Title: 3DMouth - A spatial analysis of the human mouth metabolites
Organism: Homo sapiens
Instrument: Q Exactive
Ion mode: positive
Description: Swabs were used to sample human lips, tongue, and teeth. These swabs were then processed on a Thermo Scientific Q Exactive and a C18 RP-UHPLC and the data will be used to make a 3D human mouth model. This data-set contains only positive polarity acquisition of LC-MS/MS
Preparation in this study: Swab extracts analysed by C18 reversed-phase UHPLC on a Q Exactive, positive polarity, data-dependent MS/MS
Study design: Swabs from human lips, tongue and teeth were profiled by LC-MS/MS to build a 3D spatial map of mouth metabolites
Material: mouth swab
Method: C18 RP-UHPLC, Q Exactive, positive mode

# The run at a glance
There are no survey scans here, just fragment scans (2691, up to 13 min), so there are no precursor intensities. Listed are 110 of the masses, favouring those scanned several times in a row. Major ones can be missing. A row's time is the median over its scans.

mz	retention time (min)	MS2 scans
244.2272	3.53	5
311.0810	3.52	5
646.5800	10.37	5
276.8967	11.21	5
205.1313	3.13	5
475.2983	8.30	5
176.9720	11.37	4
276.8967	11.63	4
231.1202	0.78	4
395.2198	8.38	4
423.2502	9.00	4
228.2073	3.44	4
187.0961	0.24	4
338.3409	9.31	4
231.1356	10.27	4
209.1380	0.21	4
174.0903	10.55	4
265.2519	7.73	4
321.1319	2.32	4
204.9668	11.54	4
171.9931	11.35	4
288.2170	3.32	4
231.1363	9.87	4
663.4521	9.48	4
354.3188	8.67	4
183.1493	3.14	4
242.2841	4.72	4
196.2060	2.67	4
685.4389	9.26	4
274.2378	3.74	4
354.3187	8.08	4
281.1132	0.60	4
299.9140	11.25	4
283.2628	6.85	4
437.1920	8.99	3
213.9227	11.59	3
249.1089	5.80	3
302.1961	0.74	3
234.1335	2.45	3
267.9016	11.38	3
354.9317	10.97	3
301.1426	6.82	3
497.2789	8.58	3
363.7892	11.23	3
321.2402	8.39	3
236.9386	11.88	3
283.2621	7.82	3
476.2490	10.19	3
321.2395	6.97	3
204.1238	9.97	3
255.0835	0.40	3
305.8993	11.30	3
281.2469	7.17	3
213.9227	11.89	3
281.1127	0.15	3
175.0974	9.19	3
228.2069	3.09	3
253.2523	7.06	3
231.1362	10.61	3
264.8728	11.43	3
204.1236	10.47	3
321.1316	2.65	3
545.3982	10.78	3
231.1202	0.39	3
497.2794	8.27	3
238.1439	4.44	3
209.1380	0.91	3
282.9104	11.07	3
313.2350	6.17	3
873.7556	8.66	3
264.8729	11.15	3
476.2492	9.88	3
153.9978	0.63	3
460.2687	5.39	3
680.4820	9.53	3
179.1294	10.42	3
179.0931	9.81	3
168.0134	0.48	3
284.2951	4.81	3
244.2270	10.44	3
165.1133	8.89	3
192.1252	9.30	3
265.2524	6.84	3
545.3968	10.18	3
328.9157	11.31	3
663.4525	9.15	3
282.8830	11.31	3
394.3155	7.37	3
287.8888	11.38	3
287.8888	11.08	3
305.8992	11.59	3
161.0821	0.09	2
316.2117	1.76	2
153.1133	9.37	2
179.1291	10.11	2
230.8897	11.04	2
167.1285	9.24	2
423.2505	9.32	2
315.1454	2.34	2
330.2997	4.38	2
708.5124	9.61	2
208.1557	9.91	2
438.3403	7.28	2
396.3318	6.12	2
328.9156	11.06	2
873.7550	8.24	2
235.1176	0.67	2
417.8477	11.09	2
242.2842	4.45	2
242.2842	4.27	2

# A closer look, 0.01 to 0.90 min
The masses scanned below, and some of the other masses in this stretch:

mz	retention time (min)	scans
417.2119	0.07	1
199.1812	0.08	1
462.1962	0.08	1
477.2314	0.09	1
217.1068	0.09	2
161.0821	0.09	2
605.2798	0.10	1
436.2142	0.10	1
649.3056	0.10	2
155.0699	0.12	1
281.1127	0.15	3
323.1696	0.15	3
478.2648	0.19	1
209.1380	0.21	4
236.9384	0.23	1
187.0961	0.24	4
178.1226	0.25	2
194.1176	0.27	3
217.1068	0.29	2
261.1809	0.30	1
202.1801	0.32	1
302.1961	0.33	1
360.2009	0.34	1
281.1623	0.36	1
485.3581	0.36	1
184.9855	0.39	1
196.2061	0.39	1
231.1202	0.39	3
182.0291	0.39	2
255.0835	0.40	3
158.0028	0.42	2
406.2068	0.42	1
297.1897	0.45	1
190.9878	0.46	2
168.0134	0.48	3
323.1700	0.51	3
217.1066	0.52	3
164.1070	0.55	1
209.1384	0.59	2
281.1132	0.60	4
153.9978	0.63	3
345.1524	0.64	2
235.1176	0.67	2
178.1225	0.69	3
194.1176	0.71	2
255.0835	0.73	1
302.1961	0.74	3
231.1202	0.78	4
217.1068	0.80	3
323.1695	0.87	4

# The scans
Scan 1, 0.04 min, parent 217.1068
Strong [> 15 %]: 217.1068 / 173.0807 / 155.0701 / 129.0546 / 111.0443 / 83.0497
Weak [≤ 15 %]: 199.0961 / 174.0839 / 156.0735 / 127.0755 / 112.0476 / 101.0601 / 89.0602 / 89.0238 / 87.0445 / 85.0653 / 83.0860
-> Ion formula C10H17O5+; adduct and structure open. May be an in-source fragment.
Fragment ions: 83.0497 C5H7O+ loss of C5H10O4; 87.0445 C4H7O2+ loss of C6H10O3; 89.0602 C4H9O2+ loss of C6H8O3; 101.0601 C5H9O2+ loss of C5H8O3; 111.0443 C6H7O2+ loss of C4H10O3; 127.0755 C7H11O2+ loss of C3H6O3; 129.0546 C6H9O3+ loss of C4H8O2; 155.0701 C8H11O3+ loss of C2H6O2; 173.0807 C8H13O4+ loss of C2H4O; 199.0961 C10H15O4+ loss of H2O; 217.1068 precursor

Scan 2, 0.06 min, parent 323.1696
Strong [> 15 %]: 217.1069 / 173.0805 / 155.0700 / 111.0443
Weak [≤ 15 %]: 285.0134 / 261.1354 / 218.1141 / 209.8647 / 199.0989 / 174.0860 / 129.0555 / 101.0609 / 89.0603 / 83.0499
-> Ion formula C14H27O8+; adduct and structure open.
Fragment ions: 111.0443 C6H7O2+; 129.0555 C6H9O3+ loss of C8H18O5; 155.0700 C8H11O3+; 173.0805 C8H13O4+ loss of C6H14O4; 217.1069 C10H17O5+ loss of C4H10O3; 261.1354 C12H21O6+ loss of C2H6O2

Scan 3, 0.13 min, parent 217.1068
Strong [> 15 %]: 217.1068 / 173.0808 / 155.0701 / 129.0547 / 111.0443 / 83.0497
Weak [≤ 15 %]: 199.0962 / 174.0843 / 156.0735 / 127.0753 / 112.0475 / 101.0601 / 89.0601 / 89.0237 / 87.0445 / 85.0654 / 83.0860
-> Ion formula C10H17O5+; adduct and structure open. May be an in-source fragment.
Fragment ions: 83.0497 C5H7O+ loss of C5H10O4; 89.0601 C4H9O2+ loss of C6H8O3; 101.0601 C5H9O2+ loss of C5H8O3; 111.0443 C6H7O2+ loss of C4H10O3; 127.0753 C7H11O2+ loss of C3H6O3; 129.0547 C6H9O3+ loss of C4H8O2; 155.0701 C8H11O3+ loss of C2H6O2; 173.0808 C8H13O4+ loss of C2H4O; 199.0962 C10H15O4+ loss of H2O; 217.1068 precursor

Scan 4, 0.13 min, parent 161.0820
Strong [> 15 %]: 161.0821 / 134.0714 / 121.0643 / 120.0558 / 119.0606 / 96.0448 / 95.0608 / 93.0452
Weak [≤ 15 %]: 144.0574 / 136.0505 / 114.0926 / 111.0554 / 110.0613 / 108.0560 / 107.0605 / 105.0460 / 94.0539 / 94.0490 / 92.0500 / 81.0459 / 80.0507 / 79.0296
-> Ion formula C8H9N4+; adduct and structure open.
Fragment ions: 79.0296 C4H3N2+ loss of C4H6N2; 92.0500 C6H6N+ loss of C2H3N3; 93.0452 C5H5N2+ loss of C3H4N2; 95.0608 C5H7N2+ loss of C3H2N2; 107.0605 C6H7N2+ loss of C2H2N2; 108.0560 C5H6N3+ loss of C3H3N; 119.0606 C7H7N2+ loss of CH2N2; 120.0558 C6H6N3+ loss of C2H3N; 134.0714 C7H8N3+ loss of HCN; 161.0821 precursor

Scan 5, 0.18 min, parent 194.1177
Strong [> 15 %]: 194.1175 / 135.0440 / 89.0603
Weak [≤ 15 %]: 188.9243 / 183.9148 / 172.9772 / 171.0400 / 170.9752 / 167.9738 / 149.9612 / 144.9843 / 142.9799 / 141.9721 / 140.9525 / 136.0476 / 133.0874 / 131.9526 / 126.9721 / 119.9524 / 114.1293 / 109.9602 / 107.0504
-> Ion formula C11H16NO2+; adduct and structure open.
Fragment ions: 107.0504 C7H7O+ loss of C4H9NO; 135.0440 C8H7O2+ loss of C3H9N; 194.1175 precursor

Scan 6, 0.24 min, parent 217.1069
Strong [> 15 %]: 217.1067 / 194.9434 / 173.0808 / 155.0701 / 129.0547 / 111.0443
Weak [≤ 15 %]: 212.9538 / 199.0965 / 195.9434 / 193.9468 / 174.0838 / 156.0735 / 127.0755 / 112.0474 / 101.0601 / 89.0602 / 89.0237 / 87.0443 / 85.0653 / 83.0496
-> Ion formula C10H17O5+; adduct and structure open.
Fragment ions: 83.0496 C5H7O+ loss of C5H10O4; 89.0602 C4H9O2+ loss of C6H8O3; 101.0601 C5H9O2+ loss of C5H8O3; 111.0443 C6H7O2+ loss of C4H10O3; 127.0755 C7H11O2+ loss of C3H6O3; 129.0547 C6H9O3+ loss of C4H8O2; 155.0701 C8H11O3+ loss of C2H6O2; 173.0808 C8H13O4+ loss of C2H4O; 199.0965 C10H15O4+ loss of H2O; 217.1067 precursor

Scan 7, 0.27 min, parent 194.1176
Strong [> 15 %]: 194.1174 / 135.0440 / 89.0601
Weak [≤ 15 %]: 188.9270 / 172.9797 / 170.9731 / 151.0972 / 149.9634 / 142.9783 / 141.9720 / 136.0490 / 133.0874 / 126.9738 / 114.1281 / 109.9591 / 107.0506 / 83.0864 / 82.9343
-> Ion formula C11H16NO2+; adduct and structure open.
Fragment ions: 107.0506 C7H7O+ loss of C4H9NO; 135.0440 C8H7O2+ loss of C3H9N; 194.1174 precursor

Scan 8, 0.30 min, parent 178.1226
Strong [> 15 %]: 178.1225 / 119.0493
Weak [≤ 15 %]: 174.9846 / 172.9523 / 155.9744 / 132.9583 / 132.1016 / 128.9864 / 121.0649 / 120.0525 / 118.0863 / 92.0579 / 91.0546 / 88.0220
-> Ion formula C11H16NO+; adduct and structure open.
Fragment ions: 91.0546 C7H7+ loss of C4H9NO; 119.0493 C8H7O+ loss of C3H9N; 178.1225 precursor

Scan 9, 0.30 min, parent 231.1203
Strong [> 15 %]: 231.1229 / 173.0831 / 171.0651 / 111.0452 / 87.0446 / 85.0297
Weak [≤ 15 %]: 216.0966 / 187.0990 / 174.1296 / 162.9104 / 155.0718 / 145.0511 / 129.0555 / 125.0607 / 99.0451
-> Ion formula C9H20NaO5+; adduct and structure open.
Fragment ions: 85.0297 C4H5O2+; 87.0446 C4H7O2+; 99.0451 C5H7O2+; 111.0452 C6H7O2+; 125.0607 C7H9O2+; 129.0555 C6H9O3+; 171.0651 C6H12NaO4+ loss of C3H8O; 231.1229 precursor
Chance of each structure for C9H20O5 [M+Na]+: COCCOCCOCCOCCO, p=0.32; not listed, p=0.68

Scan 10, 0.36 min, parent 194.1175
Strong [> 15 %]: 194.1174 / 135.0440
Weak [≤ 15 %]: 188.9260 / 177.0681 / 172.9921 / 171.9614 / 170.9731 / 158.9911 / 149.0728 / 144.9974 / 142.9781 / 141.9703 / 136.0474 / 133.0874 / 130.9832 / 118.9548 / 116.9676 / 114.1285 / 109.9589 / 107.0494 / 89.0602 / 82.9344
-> Ion formula C11H16NO2+; adduct and structure open.
Fragment ions: 107.0494 C7H7O+ loss of C4H9NO; 135.0440 C8H7O2+ loss of C3H9N; 194.1174 precursor

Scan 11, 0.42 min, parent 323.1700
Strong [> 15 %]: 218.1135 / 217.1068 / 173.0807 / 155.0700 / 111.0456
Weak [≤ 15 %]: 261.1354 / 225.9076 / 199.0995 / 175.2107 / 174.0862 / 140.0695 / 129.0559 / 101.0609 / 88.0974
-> Ion formula C14H27O8+; adduct and structure open. Likely class: Fatty Acyls.
Fragment ions: 101.0609 C5H9O2+; 111.0456 C6H7O2+; 129.0559 C6H9O3+ loss of C8H18O5; 155.0700 C8H11O3+; 173.0807 C8H13O4+ loss of C6H14O4; 217.1068 C10H17O5+ loss of C4H10O3; 261.1354 C12H21O6+ loss of C2H6O2

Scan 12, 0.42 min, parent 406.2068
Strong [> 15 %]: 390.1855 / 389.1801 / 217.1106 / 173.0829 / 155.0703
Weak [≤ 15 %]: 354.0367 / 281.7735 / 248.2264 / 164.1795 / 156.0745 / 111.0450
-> Ion formula C18H32NO9+; adduct and structure open. Likely class: Carboxylic acids and derivatives.
Fragment ions: 111.0450 C6H7O2+; 155.0703 C8H11O3+; 173.0829 C8H13O4+; 389.1801 C18H29O9+ loss of NH3

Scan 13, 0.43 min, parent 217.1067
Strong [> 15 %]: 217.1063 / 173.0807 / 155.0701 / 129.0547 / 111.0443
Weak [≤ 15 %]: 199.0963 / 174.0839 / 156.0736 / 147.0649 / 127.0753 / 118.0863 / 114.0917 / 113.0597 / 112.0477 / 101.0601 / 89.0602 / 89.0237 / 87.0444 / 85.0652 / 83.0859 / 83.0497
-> Ion formula C10H17O5+; adduct and structure open.
Fragment ions: 83.0497 C5H7O+ loss of C5H10O4; 89.0602 C4H9O2+ loss of C6H8O3; 101.0601 C5H9O2+ loss of C5H8O3; 111.0443 C6H7O2+ loss of C4H10O3; 127.0753 C7H11O2+ loss of C3H6O3; 129.0547 C6H9O3+ loss of C4H8O2; 155.0701 C8H11O3+ loss of C2H6O2; 173.0807 C8H13O4+ loss of C2H4O; 199.0963 C10H15O4+ loss of H2O; 217.1063 precursor

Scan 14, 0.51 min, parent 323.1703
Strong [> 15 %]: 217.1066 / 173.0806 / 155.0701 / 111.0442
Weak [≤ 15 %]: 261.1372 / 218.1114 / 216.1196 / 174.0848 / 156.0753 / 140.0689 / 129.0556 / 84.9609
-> Ion formula C14H27O8+; adduct and structure open.
Fragment ions: 111.0442 C6H7O2+; 129.0556 C6H9O3+ loss of C8H18O5; 155.0701 C8H11O3+; 173.0806 C8H13O4+ loss of C6H14O4; 217.1066 C10H17O5+ loss of C4H10O3

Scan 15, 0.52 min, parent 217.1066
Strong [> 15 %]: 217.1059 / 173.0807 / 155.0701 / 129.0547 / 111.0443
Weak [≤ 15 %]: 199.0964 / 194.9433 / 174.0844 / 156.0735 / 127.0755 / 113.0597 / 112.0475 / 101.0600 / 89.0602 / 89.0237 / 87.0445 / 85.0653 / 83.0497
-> Ion formula C10H17O5+; adduct and structure open.
Fragment ions: 83.0497 C5H7O+ loss of C5H10O4; 89.0602 C4H9O2+ loss of C6H8O3; 101.0600 C5H9O2+ loss of C5H8O3; 111.0443 C6H7O2+ loss of C4H10O3; 127.0755 C7H11O2+ loss of C3H6O3; 129.0547 C6H9O3+ loss of C4H8O2; 155.0701 C8H11O3+ loss of C2H6O2; 173.0807 C8H13O4+ loss of C2H4O; 199.0964 C10H15O4+ loss of H2O; 217.1059 precursor

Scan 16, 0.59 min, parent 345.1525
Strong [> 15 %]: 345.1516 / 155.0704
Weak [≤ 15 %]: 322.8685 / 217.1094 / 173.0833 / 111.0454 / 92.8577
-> Ion formula C14H26NaO8+; adduct and structure open. Likely class: Fatty Acyls. This ion alone may not settle the call.
Fragment ions: 111.0454 C6H7O2+; 155.0704 C8H11O3+; 217.1094 C10H17O5+ loss of C4H9NaO3; 345.1516 precursor

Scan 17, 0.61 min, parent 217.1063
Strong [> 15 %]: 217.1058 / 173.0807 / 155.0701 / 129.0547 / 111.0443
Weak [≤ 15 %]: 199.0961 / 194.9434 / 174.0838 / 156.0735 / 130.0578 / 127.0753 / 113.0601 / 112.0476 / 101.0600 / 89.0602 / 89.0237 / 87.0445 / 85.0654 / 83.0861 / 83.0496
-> Ion formula C10H17O5+; adduct and structure open.
Fragment ions: 83.0496 C5H7O+ loss of C5H10O4; 89.0602 C4H9O2+ loss of C6H8O3; 101.0600 C5H9O2+ loss of C5H8O3; 111.0443 C6H7O2+ loss of C4H10O3; 127.0753 C7H11O2+ loss of C3H6O3; 129.0547 C6H9O3+ loss of C4H8O2; 155.0701 C8H11O3+ loss of C2H6O2; 173.0807 C8H13O4+ loss of C2H4O; 199.0961 C10H15O4+ loss of H2O; 217.1058 precursor

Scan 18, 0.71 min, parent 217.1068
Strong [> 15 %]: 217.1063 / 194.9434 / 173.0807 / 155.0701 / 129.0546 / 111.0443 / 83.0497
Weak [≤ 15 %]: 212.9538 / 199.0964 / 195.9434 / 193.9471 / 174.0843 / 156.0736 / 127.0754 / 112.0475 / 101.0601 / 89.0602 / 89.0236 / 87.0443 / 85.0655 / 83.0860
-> Ion formula C10H17O5+; adduct and structure open.
Fragment ions: 83.0497 C5H7O+ loss of C5H10O4; 85.0655 C5H9O+ loss of C5H8O4; 89.0602 C4H9O2+ loss of C6H8O3; 101.0601 C5H9O2+ loss of C5H8O3; 111.0443 C6H7O2+ loss of C4H10O3; 127.0754 C7H11O2+ loss of C3H6O3; 129.0546 C6H9O3+ loss of C4H8O2; 155.0701 C8H11O3+ loss of C2H6O2; 173.0807 C8H13O4+ loss of C2H4O; 199.0964 C10H15O4+ loss of H2O; 217.1063 precursor

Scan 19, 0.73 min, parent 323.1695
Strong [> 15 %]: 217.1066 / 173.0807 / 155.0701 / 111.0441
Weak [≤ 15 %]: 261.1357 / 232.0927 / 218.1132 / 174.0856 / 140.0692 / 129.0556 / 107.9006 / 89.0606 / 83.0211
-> Ion formula C14H27O8+; adduct and structure open. Likely class: Fatty Acyls.
Fragment ions: 111.0441 C6H7O2+; 129.0556 C6H9O3+ loss of C8H18O5; 155.0701 C8H11O3+; 173.0807 C8H13O4+ loss of C6H14O4; 217.1066 C10H17O5+ loss of C4H10O3; 261.1357 C12H21O6+ loss of C2H6O2

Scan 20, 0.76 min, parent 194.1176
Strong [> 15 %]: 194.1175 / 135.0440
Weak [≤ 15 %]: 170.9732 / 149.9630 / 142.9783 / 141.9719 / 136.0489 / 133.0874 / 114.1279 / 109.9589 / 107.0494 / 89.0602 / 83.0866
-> Ion formula C11H16NO2+; adduct and structure open.
Fragment ions: 107.0494 C7H7O+ loss of C4H9NO; 135.0440 C8H7O2+ loss of C3H9N; 194.1175 precursor

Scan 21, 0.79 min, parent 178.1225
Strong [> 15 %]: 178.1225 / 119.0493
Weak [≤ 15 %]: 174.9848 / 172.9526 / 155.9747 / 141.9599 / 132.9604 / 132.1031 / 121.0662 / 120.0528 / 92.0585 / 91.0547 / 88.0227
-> Ion formula C11H16NO+; adduct and structure open.
Fragment ions: 91.0547 C7H7+ loss of C4H9NO; 119.0493 C8H7O+ loss of C3H9N; 178.1225 precursor

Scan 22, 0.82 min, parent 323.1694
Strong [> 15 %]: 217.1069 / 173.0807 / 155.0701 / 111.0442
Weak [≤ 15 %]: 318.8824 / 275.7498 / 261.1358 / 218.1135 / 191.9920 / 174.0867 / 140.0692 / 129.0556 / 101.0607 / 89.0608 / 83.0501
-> Ion formula C14H27O8+; adduct and structure open.
Fragment ions: 89.0608 C4H9O2+; 111.0442 C6H7O2+; 129.0556 C6H9O3+ loss of C8H18O5; 155.0701 C8H11O3+; 173.0807 C8H13O4+ loss of C6H14O4; 217.1069 C10H17O5+ loss of C4H10O3; 261.1358 C12H21O6+ loss of C2H6O2

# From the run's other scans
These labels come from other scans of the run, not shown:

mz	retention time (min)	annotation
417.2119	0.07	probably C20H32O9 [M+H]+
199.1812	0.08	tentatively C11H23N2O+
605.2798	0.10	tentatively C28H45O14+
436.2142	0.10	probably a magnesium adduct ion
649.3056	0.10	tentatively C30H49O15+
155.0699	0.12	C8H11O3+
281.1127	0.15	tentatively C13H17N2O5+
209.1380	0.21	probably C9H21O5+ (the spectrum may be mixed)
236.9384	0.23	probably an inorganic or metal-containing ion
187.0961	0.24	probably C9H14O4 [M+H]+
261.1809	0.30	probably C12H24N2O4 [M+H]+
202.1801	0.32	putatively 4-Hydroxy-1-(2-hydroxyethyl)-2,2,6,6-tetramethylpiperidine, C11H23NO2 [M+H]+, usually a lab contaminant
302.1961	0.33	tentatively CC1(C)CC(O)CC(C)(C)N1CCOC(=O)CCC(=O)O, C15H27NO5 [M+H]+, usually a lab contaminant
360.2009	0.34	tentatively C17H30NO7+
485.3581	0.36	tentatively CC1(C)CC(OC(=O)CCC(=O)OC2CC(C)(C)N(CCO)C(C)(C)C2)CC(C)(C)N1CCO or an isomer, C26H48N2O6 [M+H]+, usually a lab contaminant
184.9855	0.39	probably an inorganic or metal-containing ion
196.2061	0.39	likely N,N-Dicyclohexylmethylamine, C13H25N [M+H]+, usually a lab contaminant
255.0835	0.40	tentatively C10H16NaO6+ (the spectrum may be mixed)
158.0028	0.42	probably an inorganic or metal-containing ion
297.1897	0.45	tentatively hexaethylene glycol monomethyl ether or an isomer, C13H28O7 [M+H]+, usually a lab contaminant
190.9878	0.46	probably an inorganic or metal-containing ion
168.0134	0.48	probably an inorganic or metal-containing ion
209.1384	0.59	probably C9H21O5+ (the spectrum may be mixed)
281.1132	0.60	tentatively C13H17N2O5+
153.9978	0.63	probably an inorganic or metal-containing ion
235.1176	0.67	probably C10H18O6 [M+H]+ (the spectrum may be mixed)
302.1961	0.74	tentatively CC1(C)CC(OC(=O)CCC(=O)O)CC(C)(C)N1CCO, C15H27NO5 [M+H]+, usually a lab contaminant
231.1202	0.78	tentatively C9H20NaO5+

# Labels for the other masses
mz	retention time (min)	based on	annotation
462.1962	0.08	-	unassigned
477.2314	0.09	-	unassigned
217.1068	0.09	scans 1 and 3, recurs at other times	C10H17O5+ (perhaps background, or a peak's tail)
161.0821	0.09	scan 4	C8H9N4+
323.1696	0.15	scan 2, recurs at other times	C14H27O8+ (perhaps background, or a peak's tail)
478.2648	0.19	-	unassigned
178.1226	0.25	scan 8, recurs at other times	C11H16NO+ (perhaps background, or a peak's tail)
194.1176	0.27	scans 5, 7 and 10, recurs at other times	C11H16NO2+ (perhaps background, or a peak's tail)
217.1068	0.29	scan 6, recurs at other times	C10H17O5+ (perhaps background, or a peak's tail)
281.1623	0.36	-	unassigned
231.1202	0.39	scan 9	C9H20NaO5+
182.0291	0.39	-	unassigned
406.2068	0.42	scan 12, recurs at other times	C18H32NO9+ (perhaps background, or a peak's tail)
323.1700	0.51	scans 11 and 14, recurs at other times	C14H27O8+ (perhaps background, or a peak's tail)
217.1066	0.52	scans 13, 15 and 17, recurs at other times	C10H17O5+ (perhaps background, or a peak's tail)
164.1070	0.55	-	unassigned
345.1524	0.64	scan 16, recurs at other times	probably C14H26NaO8+ (perhaps background, or a peak's tail)
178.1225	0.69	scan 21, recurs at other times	C11H16NO+ (perhaps background, or a peak's tail)
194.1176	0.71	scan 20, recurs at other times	C11H16NO2+ (perhaps background, or a peak's tail)
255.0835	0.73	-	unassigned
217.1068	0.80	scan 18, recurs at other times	C10H17O5+ (perhaps background, or a peak's tail)
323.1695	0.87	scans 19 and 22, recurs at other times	C14H27O8+ (perhaps background, or a peak's tail)